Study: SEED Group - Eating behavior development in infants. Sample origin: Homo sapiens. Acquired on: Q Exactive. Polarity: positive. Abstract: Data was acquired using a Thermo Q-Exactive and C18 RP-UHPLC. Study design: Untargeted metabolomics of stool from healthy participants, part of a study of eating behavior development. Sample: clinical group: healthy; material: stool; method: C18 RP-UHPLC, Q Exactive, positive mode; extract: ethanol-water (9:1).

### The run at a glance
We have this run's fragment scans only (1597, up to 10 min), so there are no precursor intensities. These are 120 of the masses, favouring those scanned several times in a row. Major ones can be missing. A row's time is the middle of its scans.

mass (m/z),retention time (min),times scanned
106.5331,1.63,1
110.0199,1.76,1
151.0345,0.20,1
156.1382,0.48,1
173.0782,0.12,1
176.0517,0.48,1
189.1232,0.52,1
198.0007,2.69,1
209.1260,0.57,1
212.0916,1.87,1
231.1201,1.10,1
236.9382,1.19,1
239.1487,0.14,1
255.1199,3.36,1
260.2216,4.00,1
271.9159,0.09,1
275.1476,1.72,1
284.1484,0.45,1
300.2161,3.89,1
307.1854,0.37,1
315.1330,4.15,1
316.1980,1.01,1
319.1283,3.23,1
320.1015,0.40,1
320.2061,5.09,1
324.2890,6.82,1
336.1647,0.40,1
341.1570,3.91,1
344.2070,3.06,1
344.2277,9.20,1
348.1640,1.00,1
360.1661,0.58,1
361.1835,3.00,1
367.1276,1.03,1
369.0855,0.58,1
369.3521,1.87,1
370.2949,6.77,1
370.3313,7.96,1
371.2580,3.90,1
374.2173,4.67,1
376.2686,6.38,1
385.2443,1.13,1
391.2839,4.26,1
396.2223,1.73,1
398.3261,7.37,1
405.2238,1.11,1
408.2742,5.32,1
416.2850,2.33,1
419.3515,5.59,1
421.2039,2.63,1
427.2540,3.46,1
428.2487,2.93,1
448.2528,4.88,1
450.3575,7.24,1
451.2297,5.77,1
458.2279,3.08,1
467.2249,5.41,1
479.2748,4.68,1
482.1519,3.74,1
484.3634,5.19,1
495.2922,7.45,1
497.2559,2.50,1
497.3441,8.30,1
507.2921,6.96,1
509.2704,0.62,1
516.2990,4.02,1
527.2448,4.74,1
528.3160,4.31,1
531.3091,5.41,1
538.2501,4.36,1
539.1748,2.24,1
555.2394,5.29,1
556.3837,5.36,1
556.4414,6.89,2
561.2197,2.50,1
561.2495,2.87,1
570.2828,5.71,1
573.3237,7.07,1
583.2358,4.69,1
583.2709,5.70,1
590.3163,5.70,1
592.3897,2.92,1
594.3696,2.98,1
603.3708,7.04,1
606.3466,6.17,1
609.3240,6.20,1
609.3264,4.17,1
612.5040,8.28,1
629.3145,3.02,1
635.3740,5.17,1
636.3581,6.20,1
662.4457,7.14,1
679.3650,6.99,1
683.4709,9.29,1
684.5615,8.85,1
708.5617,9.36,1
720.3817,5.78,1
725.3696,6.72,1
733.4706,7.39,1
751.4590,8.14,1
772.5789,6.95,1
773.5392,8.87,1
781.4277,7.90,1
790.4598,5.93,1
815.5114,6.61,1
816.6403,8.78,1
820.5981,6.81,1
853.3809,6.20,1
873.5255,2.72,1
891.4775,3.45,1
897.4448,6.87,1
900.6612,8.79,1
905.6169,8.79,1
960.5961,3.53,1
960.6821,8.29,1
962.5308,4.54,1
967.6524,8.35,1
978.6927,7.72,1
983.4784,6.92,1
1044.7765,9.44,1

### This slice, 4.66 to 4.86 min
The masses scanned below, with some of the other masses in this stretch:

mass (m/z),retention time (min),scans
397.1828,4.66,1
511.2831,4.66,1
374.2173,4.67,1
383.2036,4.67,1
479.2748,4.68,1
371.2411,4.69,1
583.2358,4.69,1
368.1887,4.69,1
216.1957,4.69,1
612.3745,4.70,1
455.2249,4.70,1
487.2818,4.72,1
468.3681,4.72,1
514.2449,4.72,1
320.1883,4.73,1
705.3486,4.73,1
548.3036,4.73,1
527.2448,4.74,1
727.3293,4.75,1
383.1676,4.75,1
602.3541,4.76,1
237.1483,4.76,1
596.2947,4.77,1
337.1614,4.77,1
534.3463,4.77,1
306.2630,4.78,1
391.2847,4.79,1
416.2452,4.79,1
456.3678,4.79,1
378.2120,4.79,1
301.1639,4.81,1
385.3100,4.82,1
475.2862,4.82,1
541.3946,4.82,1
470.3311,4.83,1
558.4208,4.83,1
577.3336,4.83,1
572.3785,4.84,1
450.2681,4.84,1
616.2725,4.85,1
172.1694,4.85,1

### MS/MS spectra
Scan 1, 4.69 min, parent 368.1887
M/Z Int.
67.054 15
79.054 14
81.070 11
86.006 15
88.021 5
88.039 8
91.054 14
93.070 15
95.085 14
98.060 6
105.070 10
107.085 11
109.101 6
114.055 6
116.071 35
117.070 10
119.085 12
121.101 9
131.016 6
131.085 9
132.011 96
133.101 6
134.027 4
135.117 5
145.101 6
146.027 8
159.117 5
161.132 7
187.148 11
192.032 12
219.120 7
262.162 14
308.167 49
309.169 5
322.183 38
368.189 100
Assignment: C19H30NO4S+; most likely C19H29NO4S as [M+H]+. No structure assigned. Estimated probability 0.91.
Fragment ions: m/z 67.054 C5H7+; m/z 79.054 C6H7+; m/z 81.070 C6H9+; m/z 86.006 C3H4NS+; m/z 88.021 C3H6NS+; m/z 88.039 C3H6NO2+; m/z 91.054 C7H7+; m/z 93.070 C7H9+; m/z 95.085 C7H11+; m/z 98.060 C5H8NO+; m/z 105.070 C8H9+; m/z 107.085 C8H11+; m/z 109.101 C8H13+; m/z 114.055 C5H8NO2+; m/z 116.071 C5H10NO2+; m/z 117.070 C9H9+; m/z 119.085 C9H11+; m/z 121.101 C9H13+; m/z 131.016 C5H7O2S+; m/z 131.085 C10H11+; m/z 132.011 C4H6NO2S+; m/z 134.027 C4H8NO2S+; m/z 135.117 C10H15+; m/z 145.101 C11H13+; m/z 146.027 C5H8NO2S+; m/z 159.117 C12H15+; m/z 161.132 C12H17+; m/z 187.148 C14H19+; m/z 192.032 C6H10NO4S+; m/z 219.120 C14H19S+; m/z 262.162 C16H24NS+; m/z 308.167 C17H26NO2S+ (C2H4O2 lost); m/z 322.183 C18H28NO2S+ (CH2O2 lost); m/z 368.189 C19H30NO4S+ (precursor)

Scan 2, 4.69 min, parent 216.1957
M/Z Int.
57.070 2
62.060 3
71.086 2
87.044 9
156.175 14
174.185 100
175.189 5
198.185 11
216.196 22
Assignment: The ion is C12H26NO2+. Estimated probability 1.00. Class: Carboxylic acids and derivatives.
Fragment ions: m/z 87.044 C4H7O2+; m/z 156.175 C10H22N+ (C2H4O2 lost); m/z 174.185 C10H24NO+ (C2H2O lost); m/z 198.185 C12H24NO+ (H2O lost); m/z 216.196 C12H26NO2+ (precursor)

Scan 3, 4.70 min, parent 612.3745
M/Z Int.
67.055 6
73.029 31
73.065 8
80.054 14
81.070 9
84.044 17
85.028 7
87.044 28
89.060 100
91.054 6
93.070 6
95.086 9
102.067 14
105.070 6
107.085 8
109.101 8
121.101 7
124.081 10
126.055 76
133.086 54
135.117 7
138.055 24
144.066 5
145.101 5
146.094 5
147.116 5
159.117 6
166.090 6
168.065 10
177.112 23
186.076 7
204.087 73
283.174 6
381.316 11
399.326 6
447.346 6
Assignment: C32H54NO10+; most likely C32H53NO10 as [M+H]+. No structure assigned. Estimated probability 0.89. Class: Steroids and steroid derivatives. This scan alone may not settle the call.
Chance of each structure for C32H53NO10 [M+H]+: CC(=O)NC1C(OC2CCC3(C)C(C2)C(O)C(O)C2C4CCC(C(C)CCC(=O)O)C4(C)CCC23)OC(CO)C(O)C1O (0.14); CC(=O)NC1C(OC2CCC3(C)C(C2)CC(O)C2C3CC(O)C3(C)C(C(C)CCC(=O)O)CCC23)OC(CO)C(O)C1O (0.09); CC(=O)NC1C(OC2C(O)C3C4CCC(C(C)CCC(=O)O)C4(C)CCC3C3(C)CCC(O)CC23)OC(CO)C(O)C1O (in silico) (0.05); other (0.72)
Fragment ions: m/z 67.055 C5H7+; m/z 73.029 C3H5O2+; m/z 73.065 C4H9O+; m/z 81.070 C6H9+; m/z 84.044 C4H6NO+; m/z 85.028 C4H5O2+; m/z 87.044 C4H7O2+; m/z 89.060 C4H9O2+; m/z 91.054 C7H7+; m/z 93.070 C7H9+; m/z 95.086 C7H11+; m/z 105.070 C8H9+; m/z 107.085 C8H11+; m/z 109.101 C8H13+; m/z 121.101 C9H13+; m/z 126.055 C6H8NO2+; m/z 135.117 C10H15+; m/z 138.055 C7H8NO2+; m/z 144.066 C6H10NO3+; m/z 145.101 C11H13+; m/z 147.116 C11H15+; m/z 159.117 C12H15+; m/z 168.065 C8H10NO3+; m/z 177.112 C8H17O4+; m/z 186.076 C8H12NO4+; m/z 204.087 C8H14NO5+; m/z 283.174 C12H27O7+; m/z 381.316 C27H41O+; m/z 399.326 C27H43O2+; m/z 447.346 C28H47O4+

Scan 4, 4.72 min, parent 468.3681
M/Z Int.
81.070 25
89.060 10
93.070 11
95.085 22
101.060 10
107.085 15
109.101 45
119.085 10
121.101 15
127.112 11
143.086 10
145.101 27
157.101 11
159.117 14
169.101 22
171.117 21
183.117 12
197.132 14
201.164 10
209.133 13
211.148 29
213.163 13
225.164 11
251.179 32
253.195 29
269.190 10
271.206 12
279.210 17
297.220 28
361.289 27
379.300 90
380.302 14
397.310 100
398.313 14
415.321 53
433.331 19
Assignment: C27H50NO5+; most likely C27H46O5 as [M+NH4]+. No structure assigned. Estimated probability 0.94. Class: Steroids and steroid derivatives.
Fragment ions: m/z 81.070 C6H9+; m/z 93.070 C7H9+; m/z 95.085 C7H11+; m/z 101.060 C5H9O2+; m/z 107.085 C8H11+; m/z 109.101 C8H13+; m/z 119.085 C9H11+; m/z 121.101 C9H13+; m/z 127.112 C8H15O+; m/z 143.086 C11H11+; m/z 145.101 C11H13+; m/z 157.101 C12H13+; m/z 159.117 C12H15+; m/z 169.101 C13H13+; m/z 171.117 C13H15+; m/z 183.117 C14H15+; m/z 197.132 C15H17+; m/z 201.164 C15H21+; m/z 209.133 C16H17+; m/z 211.148 C16H19+; m/z 213.163 C16H21+; m/z 225.164 C17H21+; m/z 251.179 C19H23+; m/z 253.195 C19H25+; m/z 379.300 C27H39O+; m/z 397.310 C27H41O2+; m/z 415.321 C27H43O3+ (2 H2O + NH3 lost); m/z 433.331 C27H45O4+ (H2O + NH3 lost)

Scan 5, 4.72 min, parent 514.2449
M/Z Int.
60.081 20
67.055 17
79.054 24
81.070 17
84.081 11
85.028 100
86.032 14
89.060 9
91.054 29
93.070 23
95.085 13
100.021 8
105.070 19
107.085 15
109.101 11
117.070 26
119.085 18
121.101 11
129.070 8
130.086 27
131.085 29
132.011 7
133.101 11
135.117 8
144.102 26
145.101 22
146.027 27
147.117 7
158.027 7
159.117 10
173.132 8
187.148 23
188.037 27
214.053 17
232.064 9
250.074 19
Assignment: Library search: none. Formula candidates: C25H40NO8S+ 0.31. Low-mass fragments fit 173.132 C13H17+, 159.117 C12H15+, 147.117 C11H15+, 145.101 C11H13+, 144.102 C7H14NO2+, 135.117 C10H15+, 131.085 C10H11+, 130.086 C6H12NO2+, 129.070 C10H9+, 121.101 C9H13+, 119.085 C9H11+, 117.070 C9H9+, 109.101 C8H13+, 107.085 C8H11+, 105.070 C8H9+, 95.085 C7H11+, 93.070 C7H9+, 91.054 C7H7+, 89.060 C4H9O2+, 85.028 C4H5O2+, 84.081 C5H10N+, 81.070 C6H9+, 79.054 C6H7+, 67.055 C5H7+, 60.081 C3H10N+. Often a marker: 91.054 (benzyl or tropylium), 85.028 (the acylcarnitine marker); isomers are possible.

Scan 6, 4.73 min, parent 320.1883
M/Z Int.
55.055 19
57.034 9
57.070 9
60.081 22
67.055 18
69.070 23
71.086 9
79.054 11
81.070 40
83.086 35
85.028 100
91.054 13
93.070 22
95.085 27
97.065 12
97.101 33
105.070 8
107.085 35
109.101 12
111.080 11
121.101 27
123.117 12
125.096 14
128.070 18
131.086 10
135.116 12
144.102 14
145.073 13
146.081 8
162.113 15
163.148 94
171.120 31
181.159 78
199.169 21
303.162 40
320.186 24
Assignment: C15H30NO4S+; most likely C15H29NO4S as [M+H]+. No structure assigned. Estimated probability 0.94. Class: Carboxylic acids and derivatives.
Chance of each structure for C15H29NO4S [M+H]+: CCCCCCCCCC(CC(=O)O)SCC(N)C(=O)O (in silico) (0.18); other (0.82)
Fragment ions: m/z 55.055 C4H7+; m/z 57.034 C3H5O+; m/z 57.070 C4H9+; m/z 60.081 C3H10N+; m/z 67.055 C5H7+; m/z 69.070 C5H9+; m/z 71.086 C5H11+; m/z 79.054 C6H7+; m/z 81.070 C6H9+; m/z 83.086 C6H11+; m/z 85.028 C4H5O2+; m/z 91.054 C7H7+; m/z 93.070 C7H9+; m/z 95.085 C7H11+; m/z 97.065 C6H9O+; m/z 97.101 C7H13+; m/z 105.070 C8H9+; m/z 107.085 C8H11+; m/z 109.101 C8H13+; m/z 111.080 C7H11O+; m/z 121.101 C9H13+; m/z 123.117 C9H15+; m/z 125.096 C8H13O+; m/z 128.070 C6H10NO2+; m/z 131.086 C10H11+; m/z 135.116 C10H15+; m/z 144.102 C7H14NO2+; m/z 146.081 C6H12NO3+; m/z 162.113 C7H16NO3+; m/z 163.148 C12H19+; m/z 171.120 C10H19S+; m/z 181.159 C12H21O+; m/z 199.169 C12H23O2+; m/z 303.162 C15H27O4S+ (NH3 lost); m/z 320.186 C15H30NO4S+ (precursor)

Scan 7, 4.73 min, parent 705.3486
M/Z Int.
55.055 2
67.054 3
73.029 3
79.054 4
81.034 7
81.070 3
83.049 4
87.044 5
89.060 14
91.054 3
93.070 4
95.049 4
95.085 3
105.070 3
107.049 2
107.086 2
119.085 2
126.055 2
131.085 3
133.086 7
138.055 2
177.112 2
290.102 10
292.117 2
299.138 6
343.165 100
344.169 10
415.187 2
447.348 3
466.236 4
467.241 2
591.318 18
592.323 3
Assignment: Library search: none. No formula scored well. Low-mass fragments fit 89.060 C4H9O2+, 87.044 C4H7O2+, 81.034 C5H5O+.

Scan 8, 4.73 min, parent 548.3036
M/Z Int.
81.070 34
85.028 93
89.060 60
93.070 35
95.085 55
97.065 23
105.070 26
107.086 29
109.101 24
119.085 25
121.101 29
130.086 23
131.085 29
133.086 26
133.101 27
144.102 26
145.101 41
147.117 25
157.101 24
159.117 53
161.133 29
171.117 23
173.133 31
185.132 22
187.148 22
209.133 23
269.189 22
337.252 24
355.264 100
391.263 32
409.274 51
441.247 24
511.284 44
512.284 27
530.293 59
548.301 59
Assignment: Ion formula probably C30H46NO6S+. Estimated probability 0.78.
Fragment ions: m/z 81.070 C6H9+; m/z 85.028 C4H5O2+; m/z 93.070 C7H9+; m/z 95.085 C7H11+; m/z 97.065 C6H9O+; m/z 105.070 C8H9+; m/z 107.086 C8H11+; m/z 109.101 C8H13+; m/z 119.085 C9H11+; m/z 121.101 C9H13+; m/z 130.086 C6H12NO2+; m/z 131.085 C10H11+; m/z 144.102 C7H14NO2+; m/z 145.101 C11H13+; m/z 147.117 C11H15+; m/z 157.101 C12H13+; m/z 159.117 C12H15+; m/z 161.133 C12H17+; m/z 171.117 C13H15+; m/z 173.133 C13H17+; m/z 185.132 C14H17+; m/z 187.148 C14H19+; m/z 209.133 C16H17+; m/z 269.189 C19H25O+; m/z 337.252 C24H33O+; m/z 355.264 C24H35O2+; m/z 391.263 C27H35O2+; m/z 409.274 C27H37O3+; m/z 441.247 C27H37O3S+; m/z 512.284 C30H42NO4S+ (2 H2O lost); m/z 530.293 C30H44NO5S+ (H2O lost); m/z 548.301 C30H46NO6S+ (precursor)

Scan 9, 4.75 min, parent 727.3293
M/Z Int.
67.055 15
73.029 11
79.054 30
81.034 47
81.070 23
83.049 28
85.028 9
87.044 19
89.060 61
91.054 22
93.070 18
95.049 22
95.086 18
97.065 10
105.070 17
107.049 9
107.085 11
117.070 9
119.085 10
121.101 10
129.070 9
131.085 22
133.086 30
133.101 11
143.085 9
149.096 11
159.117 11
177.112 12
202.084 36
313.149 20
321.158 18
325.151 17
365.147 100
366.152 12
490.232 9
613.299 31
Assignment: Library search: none. No formula scored well. Low-mass fragments fit 159.117 C12H15+, 143.085 C11H11+, 131.085 C10H11+, 129.070 C10H9+, 121.101 C9H13+, 119.085 C9H11+, 117.070 C9H9+, 107.085 C8H11+, 107.049 C7H7O+, 105.070 C8H9+, 97.065 C6H9O+, 95.086 C7H11+, 95.049 C6H7O+, 93.070 C7H9+, 91.054 C7H7+, 89.060 C4H9O2+, 87.044 C4H7O2+, 85.028 C4H5O2+, 83.049 C5H7O+, 81.070 C6H9+, 81.034 C5H5O+, 79.054 C6H7+, 73.029 C3H5O2+, 67.055 C5H7+. Often a marker: 91.054 (benzyl or tropylium), 89.060 (polyethylene glycol unit); isomers are possible.

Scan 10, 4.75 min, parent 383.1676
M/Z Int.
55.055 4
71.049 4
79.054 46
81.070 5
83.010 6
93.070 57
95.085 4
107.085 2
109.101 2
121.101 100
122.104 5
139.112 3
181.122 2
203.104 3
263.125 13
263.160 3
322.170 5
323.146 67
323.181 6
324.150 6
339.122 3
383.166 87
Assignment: C17H28NaO8+; most likely C17H28O8 as [M+Na]+. No structure assigned. Estimated probability 0.97. Class: Carboxylic acids and derivatives.
Chance of each structure for C17H28O8 [M+Na]+: 4,6,8-triacetyloxynonan-2-yl acetate, CC(=O)OC(C)CC(CC(CC(C)OC(C)=O)OC(C)=O)OC(C)=O (0.06); [(2R,3R,4R,5S)-3,4,5-triacetyloxynonan-2-yl] acetate, CCCCC(OC(C)=O)C(OC(C)=O)C(OC(C)=O)C(C)OC(C)=O (0.04); other (0.90)
Fragment ions: m/z 71.049 C4H7O+; m/z 79.054 C6H7+; m/z 81.070 C6H9+; m/z 83.010 C2H4NaO2+; m/z 93.070 C7H9+; m/z 121.101 C9H13+; m/z 263.125 C13H20NaO4+; m/z 323.146 C15H24NaO6+ (C2H4O2 lost); m/z 383.166 C17H28NaO8+ (precursor)

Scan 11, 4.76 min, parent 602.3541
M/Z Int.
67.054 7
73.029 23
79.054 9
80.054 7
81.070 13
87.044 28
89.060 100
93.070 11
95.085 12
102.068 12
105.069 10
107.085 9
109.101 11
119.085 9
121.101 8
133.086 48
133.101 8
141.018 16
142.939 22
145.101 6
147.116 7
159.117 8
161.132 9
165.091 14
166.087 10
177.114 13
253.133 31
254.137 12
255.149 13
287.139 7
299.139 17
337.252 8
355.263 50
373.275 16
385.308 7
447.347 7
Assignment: Tentatively CC(CCC(=O)O)C1CCC2C3C(OC4OC(C(=O)O)C(O)C(O)C4O)C(O)C4CC(O)CCC4(C)C3CCC12C or a related isomer (C30H48O11, [M+NH4]+). Estimated probability 0.50. Class: Steroids and steroid derivatives.
Chance of each structure for C30H48O11 [M+NH4]+: CC(CCC(=O)O)C1CCC2C3C(OC4OC(C(=O)O)C(O)C(O)C4O)C(O)C4CC(O)CCC4(C)C3CCC12C (0.11); hyocholate 6-O-(beta-glucuronate), CC(CCC(=O)O)C1CCC2C3C(O)C(OC4OC(C(=O)O)C(O)C(O)C4O)C4CC(O)CCC4(C)C3CCC12C (0.04); other (0.85)
Fragment ions: m/z 67.054 C5H7+; m/z 73.029 C3H5O2+; m/z 79.054 C6H7+; m/z 81.070 C6H9+; m/z 87.044 C4H7O2+; m/z 89.060 C4H9O2+; m/z 93.070 C7H9+; m/z 95.085 C7H11+; m/z 105.069 C8H9+; m/z 107.085 C8H11+; m/z 109.101 C8H13+; m/z 119.085 C9H11+; m/z 121.101 C9H13+; m/z 141.018 C6H5O4+; m/z 145.101 C11H13+; m/z 147.116 C11H15+; m/z 159.117 C12H15+; m/z 161.132 C12H17+; m/z 165.091 C10H13O2+; m/z 166.087 C9H12NO2+; m/z 373.275 C24H37O3+; m/z 447.347 C28H47O4+

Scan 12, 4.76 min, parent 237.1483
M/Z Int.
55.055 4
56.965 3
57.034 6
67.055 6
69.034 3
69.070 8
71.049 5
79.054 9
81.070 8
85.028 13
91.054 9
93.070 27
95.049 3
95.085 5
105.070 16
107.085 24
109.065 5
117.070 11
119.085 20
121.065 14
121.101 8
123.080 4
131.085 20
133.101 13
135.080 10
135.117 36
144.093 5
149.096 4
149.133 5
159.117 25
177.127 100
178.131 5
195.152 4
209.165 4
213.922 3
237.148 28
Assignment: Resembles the [M+H]+ spectrum of Jasmonic acid (CCC=CCC1C(=O)CCC1CC(=O)O, m/z 211.1329); the precursor differs by +C2H2. So [M+H]+ of C14H20O3. The formula is firmer than the structure.
Fragment ions: m/z 55.055 C4H7+; m/z 57.034 C3H5O+; m/z 67.055 C5H7+; m/z 69.034 C4H5O+; m/z 69.070 C5H9+; m/z 71.049 C4H7O+; m/z 79.054 C6H7+; m/z 81.070 C6H9+; m/z 91.054 C7H7+; m/z 93.070 C7H9+; m/z 95.049 C6H7O+; m/z 95.085 C7H11+; m/z 105.070 C8H9+; m/z 107.085 C8H11+; m/z 109.065 C7H9O+; m/z 117.070 C9H9+; m/z 119.085 C9H11+; m/z 121.065 C8H9O+; m/z 121.101 C9H13+; m/z 123.080 C8H11O+; m/z 131.085 C10H11+; m/z 135.080 C9H11O+; m/z 135.117 C10H15+; m/z 149.096 C10H13O+ (C4H8O2 lost); m/z 149.133 C11H17+ (C3H4O3 lost); m/z 159.117 C12H15+ (C2H6O3 lost); m/z 177.127 C12H17O+ (C2H4O2 lost); m/z 237.148 C14H21O3+ (precursor)

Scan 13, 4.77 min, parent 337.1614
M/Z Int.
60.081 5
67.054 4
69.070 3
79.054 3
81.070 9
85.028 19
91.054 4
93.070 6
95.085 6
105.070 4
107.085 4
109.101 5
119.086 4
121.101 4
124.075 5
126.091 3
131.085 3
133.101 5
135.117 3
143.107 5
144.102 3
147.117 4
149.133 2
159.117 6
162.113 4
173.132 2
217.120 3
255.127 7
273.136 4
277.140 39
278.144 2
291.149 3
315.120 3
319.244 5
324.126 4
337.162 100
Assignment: C16H26NaO6+; most likely C16H26O6 as [M+Na]+. No structure assigned. Estimated probability 0.95.
Fragment ions: m/z 67.054 C5H7+; m/z 69.070 C5H9+; m/z 79.054 C6H7+; m/z 81.070 C6H9+; m/z 85.028 C4H5O2+; m/z 91.054 C7H7+; m/z 93.070 C7H9+; m/z 95.085 C7H11+; m/z 105.070 C8H9+; m/z 107.085 C8H11+; m/z 109.101 C8H13+; m/z 119.086 C9H11+; m/z 121.101 C9H13+; m/z 131.085 C10H11+; m/z 135.117 C10H15+; m/z 143.107 C8H15O2+; m/z 147.117 C11H15+; m/z 149.133 C11H17+; m/z 159.117 C12H15+; m/z 173.132 C13H17+; m/z 217.120 C12H18NaO2+; m/z 277.140 C14H22NaO4+ (C2H4O2 lost); m/z 337.162 C16H26NaO6+ (precursor)

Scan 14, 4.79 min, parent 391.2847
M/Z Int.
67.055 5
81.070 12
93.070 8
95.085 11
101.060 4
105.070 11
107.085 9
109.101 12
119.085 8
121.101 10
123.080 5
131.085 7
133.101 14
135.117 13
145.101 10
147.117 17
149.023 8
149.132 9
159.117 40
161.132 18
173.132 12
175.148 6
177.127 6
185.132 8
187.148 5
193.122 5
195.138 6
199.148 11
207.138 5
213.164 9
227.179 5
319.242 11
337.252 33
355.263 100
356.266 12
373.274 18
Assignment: C24H39O4+; most likely C24H38O4 as [M+H]+. No structure assigned. Estimated probability 0.81. Class: Steroids and steroid derivatives.
Chance of each structure for C24H38O4 [M+H]+: CC(CCC(=O)O)C1CCC2C3CC(=O)C4CC(O)CCC4(C)C3CCC12C (0.09); 3beta,7beta-Dihydroxychol-5-en-24-oic Acid, CC(CCC(=O)O)C1CCC2C3C(O)C=C4CC(O)CCC4(C)C3CCC12C (0.05); other (0.86)
Fragment ions: m/z 67.055 C5H7+; m/z 81.070 C6H9+; m/z 93.070 C7H9+; m/z 95.085 C7H11+; m/z 101.060 C5H9O2+; m/z 105.070 C8H9+; m/z 107.085 C8H11+; m/z 109.101 C8H13+; m/z 119.085 C9H11+; m/z 121.101 C9H13+; m/z 123.080 C8H11O+; m/z 131.085 C10H11+; m/z 135.117 C10H15+; m/z 145.101 C11H13+; m/z 147.117 C11H15+; m/z 149.023 C8H5O3+; m/z 149.132 C11H17+; m/z 159.117 C12H15+; m/z 161.132 C12H17+; m/z 173.132 C13H17+; m/z 175.148 C13H19+; m/z 177.127 C12H17O+; m/z 185.132 C14H17+; m/z 187.148 C14H19+; m/z 193.122 C12H17O2+; m/z 195.138 C12H19O2+; m/z 199.148 C15H19+; m/z 207.138 C13H19O2+; m/z 213.164 C16H21+; m/z 227.179 C17H23+; m/z 319.242 C24H31+; m/z 337.252 C24H33O+ (3 H2O lost); m/z 355.263 C24H35O2+ (2 H2O lost); m/z 373.274 C24H37O3+ (H2O lost)

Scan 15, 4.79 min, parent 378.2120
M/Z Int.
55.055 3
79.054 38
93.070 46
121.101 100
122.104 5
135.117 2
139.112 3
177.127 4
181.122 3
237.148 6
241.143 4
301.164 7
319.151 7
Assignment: Comes out with scan 10, and the two masses fit one molecule, C17H28O8, as [M+Na]+ there and [M+NH4]+ here. That would make the ion C17H32NO8+.
Chance of each structure for C17H28O8 [M+NH4]+: 4,6,8-triacetyloxynonan-2-yl acetate, CC(=O)OC(C)CC(CC(CC(C)OC(C)=O)OC(C)=O)OC(C)=O (0.21); [5-acetyloxy-3,3-bis(2-acetyloxyethyl)pentyl] acetate, CC(=O)OCCC(CCOC(C)=O)(CCOC(C)=O)CCOC(C)=O (0.14); [(2R,3R,4R,5S)-3,4,5-triacetyloxynonan-2-yl] acetate, CCCCC(OC(C)=O)C(OC(C)=O)C(OC(C)=O)C(C)OC(C)=O (0.06); other (0.59)
Fragment ions: m/z 79.054 C6H7+; m/z 93.070 C7H9+; m/z 121.101 C9H13+; m/z 177.127 C12H17O+; m/z 237.148 C14H21O3+; m/z 301.164 C15H25O6+ (C2H7NO2 lost)

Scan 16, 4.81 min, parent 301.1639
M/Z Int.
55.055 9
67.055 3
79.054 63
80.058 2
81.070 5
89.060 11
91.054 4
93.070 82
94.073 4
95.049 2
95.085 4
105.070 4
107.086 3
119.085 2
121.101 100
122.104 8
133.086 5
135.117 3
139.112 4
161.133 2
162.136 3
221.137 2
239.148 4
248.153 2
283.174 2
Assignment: C15H25O6+; most likely C15H24O6 as [M+H]+. No structure assigned. Estimated probability 0.90.
Fragment ions: m/z 55.055 C4H7+; m/z 79.054 C6H7+; m/z 81.070 C6H9+; m/z 89.060 C4H9O2+; m/z 93.070 C7H9+; m/z 105.070 C8H9+; m/z 121.101 C9H13+

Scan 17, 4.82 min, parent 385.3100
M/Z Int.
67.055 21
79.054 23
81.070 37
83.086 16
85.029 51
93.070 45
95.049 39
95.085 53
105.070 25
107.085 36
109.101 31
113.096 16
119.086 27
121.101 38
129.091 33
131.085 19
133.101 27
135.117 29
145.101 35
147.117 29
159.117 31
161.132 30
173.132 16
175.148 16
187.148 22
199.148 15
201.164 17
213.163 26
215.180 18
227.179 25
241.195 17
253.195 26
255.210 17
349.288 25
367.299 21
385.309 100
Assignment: The ion is C26H41O2+. Estimated probability 1.00. Class: Steroids and steroid derivatives.
Fragment ions: m/z 67.055 C5H7+; m/z 79.054 C6H7+; m/z 81.070 C6H9+; m/z 83.086 C6H11+; m/z 85.029 C4H5O2+; m/z 93.070 C7H9+; m/z 95.049 C6H7O+; m/z 95.085 C7H11+; m/z 105.070 C8H9+; m/z 107.085 C8H11+; m/z 109.101 C8H13+; m/z 113.096 C7H13O+; m/z 119.086 C9H11+; m/z 121.101 C9H13+; m/z 129.091 C7H13O2+; m/z 131.085 C10H11+; m/z 135.117 C10H15+; m/z 145.101 C11H13+; m/z 147.117 C11H15+; m/z 159.117 C12H15+; m/z 161.132 C12H17+; m/z 173.132 C13H17+; m/z 175.148 C13H19+; m/z 187.148 C14H19+; m/z 199.148 C15H19+; m/z 201.164 C15H21+; m/z 213.163 C16H21+; m/z 215.180 C16H23+; m/z 227.179 C17H23+; m/z 241.195 C18H25+; m/z 253.195 C19H25+; m/z 255.210 C19H27+; m/z 349.288 C26H37+ (2 H2O lost); m/z 367.299 C26H39O+ (H2O lost); m/z 385.309 C26H41O2+ (precursor)

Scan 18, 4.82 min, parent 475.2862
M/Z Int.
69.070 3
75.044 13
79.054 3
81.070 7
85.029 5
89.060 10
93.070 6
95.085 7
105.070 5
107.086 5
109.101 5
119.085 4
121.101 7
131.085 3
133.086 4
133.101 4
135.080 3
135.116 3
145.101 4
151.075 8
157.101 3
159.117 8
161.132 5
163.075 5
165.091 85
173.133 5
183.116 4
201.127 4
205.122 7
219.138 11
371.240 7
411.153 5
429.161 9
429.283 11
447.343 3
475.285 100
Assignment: Ion formula probably C28H43O4S+. This scan alone may not settle the call. Estimated probability 0.80.
Fragment ions: m/z 75.044 C3H7O2+; m/z 81.070 C6H9+; m/z 85.029 C4H5O2+; m/z 93.070 C7H9+; m/z 95.085 C7H11+; m/z 105.070 C8H9+; m/z 107.086 C8H11+; m/z 109.101 C8H13+; m/z 119.085 C9H11+; m/z 121.101 C9H13+; m/z 145.101 C11H13+; m/z 151.075 C9H11O2+; m/z 159.117 C12H15+; m/z 161.132 C12H17+; m/z 163.075 C10H11O2+; m/z 165.091 C10H13O2+; m/z 173.133 C13H17+; m/z 183.116 C14H15+; m/z 201.127 C14H17O+; m/z 205.122 C13H17O2+; m/z 219.138 C14H19O2+; m/z 371.240 C24H35OS+; m/z 429.283 C27H41O2S+ (CH2O2 lost); m/z 475.285 C28H43O4S+ (precursor)

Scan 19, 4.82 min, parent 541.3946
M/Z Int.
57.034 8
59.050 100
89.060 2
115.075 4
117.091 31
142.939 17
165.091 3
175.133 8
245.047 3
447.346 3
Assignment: [M+H]+ of PPG (9) (C27H56O10); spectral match. CC(O)COC(C)COC(C)COC(C)COC(C)COC(C)COC(C)COC(C)COC(C)CO. Compound class: Organic oxygen compounds / Organooxygen compounds.
Fragment ions: m/z 57.034 C3H5O+; m/z 59.050 C3H7O+; m/z 115.075 C6H11O2+; m/z 117.091 C6H13O2+; m/z 175.133 C9H19O3+

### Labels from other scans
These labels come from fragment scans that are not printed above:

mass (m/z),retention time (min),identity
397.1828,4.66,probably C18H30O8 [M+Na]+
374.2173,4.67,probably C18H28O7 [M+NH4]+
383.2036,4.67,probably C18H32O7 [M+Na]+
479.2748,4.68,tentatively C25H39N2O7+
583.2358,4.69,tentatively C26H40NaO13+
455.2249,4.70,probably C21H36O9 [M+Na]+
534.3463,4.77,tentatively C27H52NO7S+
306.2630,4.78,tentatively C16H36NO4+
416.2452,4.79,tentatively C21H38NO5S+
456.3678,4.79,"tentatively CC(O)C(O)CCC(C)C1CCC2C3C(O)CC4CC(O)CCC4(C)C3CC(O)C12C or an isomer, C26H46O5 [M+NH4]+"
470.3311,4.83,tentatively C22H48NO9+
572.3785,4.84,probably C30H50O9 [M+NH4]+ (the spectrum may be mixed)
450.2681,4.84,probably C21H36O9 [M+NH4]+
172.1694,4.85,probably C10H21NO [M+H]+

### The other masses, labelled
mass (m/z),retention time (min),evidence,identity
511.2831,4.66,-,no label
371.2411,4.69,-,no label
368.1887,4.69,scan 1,probably C19H29NO4S [M+H]+
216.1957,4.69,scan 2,C12H26NO2+
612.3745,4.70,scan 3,probably C32H53NO10 [M+H]+
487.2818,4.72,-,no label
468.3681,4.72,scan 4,probably C27H46O5 [M+NH4]+
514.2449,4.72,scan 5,no label
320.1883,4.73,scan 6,probably C15H29NO4S [M+H]+
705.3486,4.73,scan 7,no label
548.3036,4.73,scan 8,tentatively C30H46NO6S+
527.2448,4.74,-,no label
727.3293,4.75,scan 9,no label
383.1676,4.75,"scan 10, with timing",probably [M+Na]+ of the molecule that gives 378.2120 (C17H28O8)
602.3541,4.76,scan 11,"tentatively CC(CCC(=O)O)C1CCC2C3C(OC4OC(C(=O)O)C(O)C(O)C4O)C(O)C4CC(O)CCC4(C)C3CCC12C or an isomer, C30H48O11 [M+NH4]+"
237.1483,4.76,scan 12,probably C14H20O3 [M+H]+
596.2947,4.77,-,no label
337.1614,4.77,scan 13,probably C16H26O6 [M+Na]+
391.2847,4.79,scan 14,probably C24H38O4 [M+H]+
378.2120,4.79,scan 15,probably C17H28O8 [M+NH4]+
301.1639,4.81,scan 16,probably C15H24O6 [M+H]+
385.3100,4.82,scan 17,C26H41O2+
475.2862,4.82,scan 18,tentatively C28H43O4S+
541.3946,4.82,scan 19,"putatively PPG (9), C27H56O10 [M+H]+, usually a lab contaminant"
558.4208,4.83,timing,"probably [M+NH4]+ of the molecule that gives 541.3946 (putatively PPG (9)), usually a lab contaminant"
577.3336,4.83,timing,probably [M+Na]+ of the molecule that gives 572.3785 (C30H50O9)
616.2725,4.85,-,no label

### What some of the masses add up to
- At 4.79 min, 2 masses probably come from one molecule, C17H28O8: 378.2120 [M+NH4]+ and 383.1676 [M+Na]+.
- At 4.82 min, 2 masses probably come from one molecule, putatively PPG (9) (C27H56O10), usually a lab contaminant: 541.3946 [M+H]+ and 558.4208 [M+NH4]+.
- At 4.84 min, 2 masses probably come from one molecule, C30H50O9: 572.3785 [M+NH4]+ and 577.3336 [M+Na]+.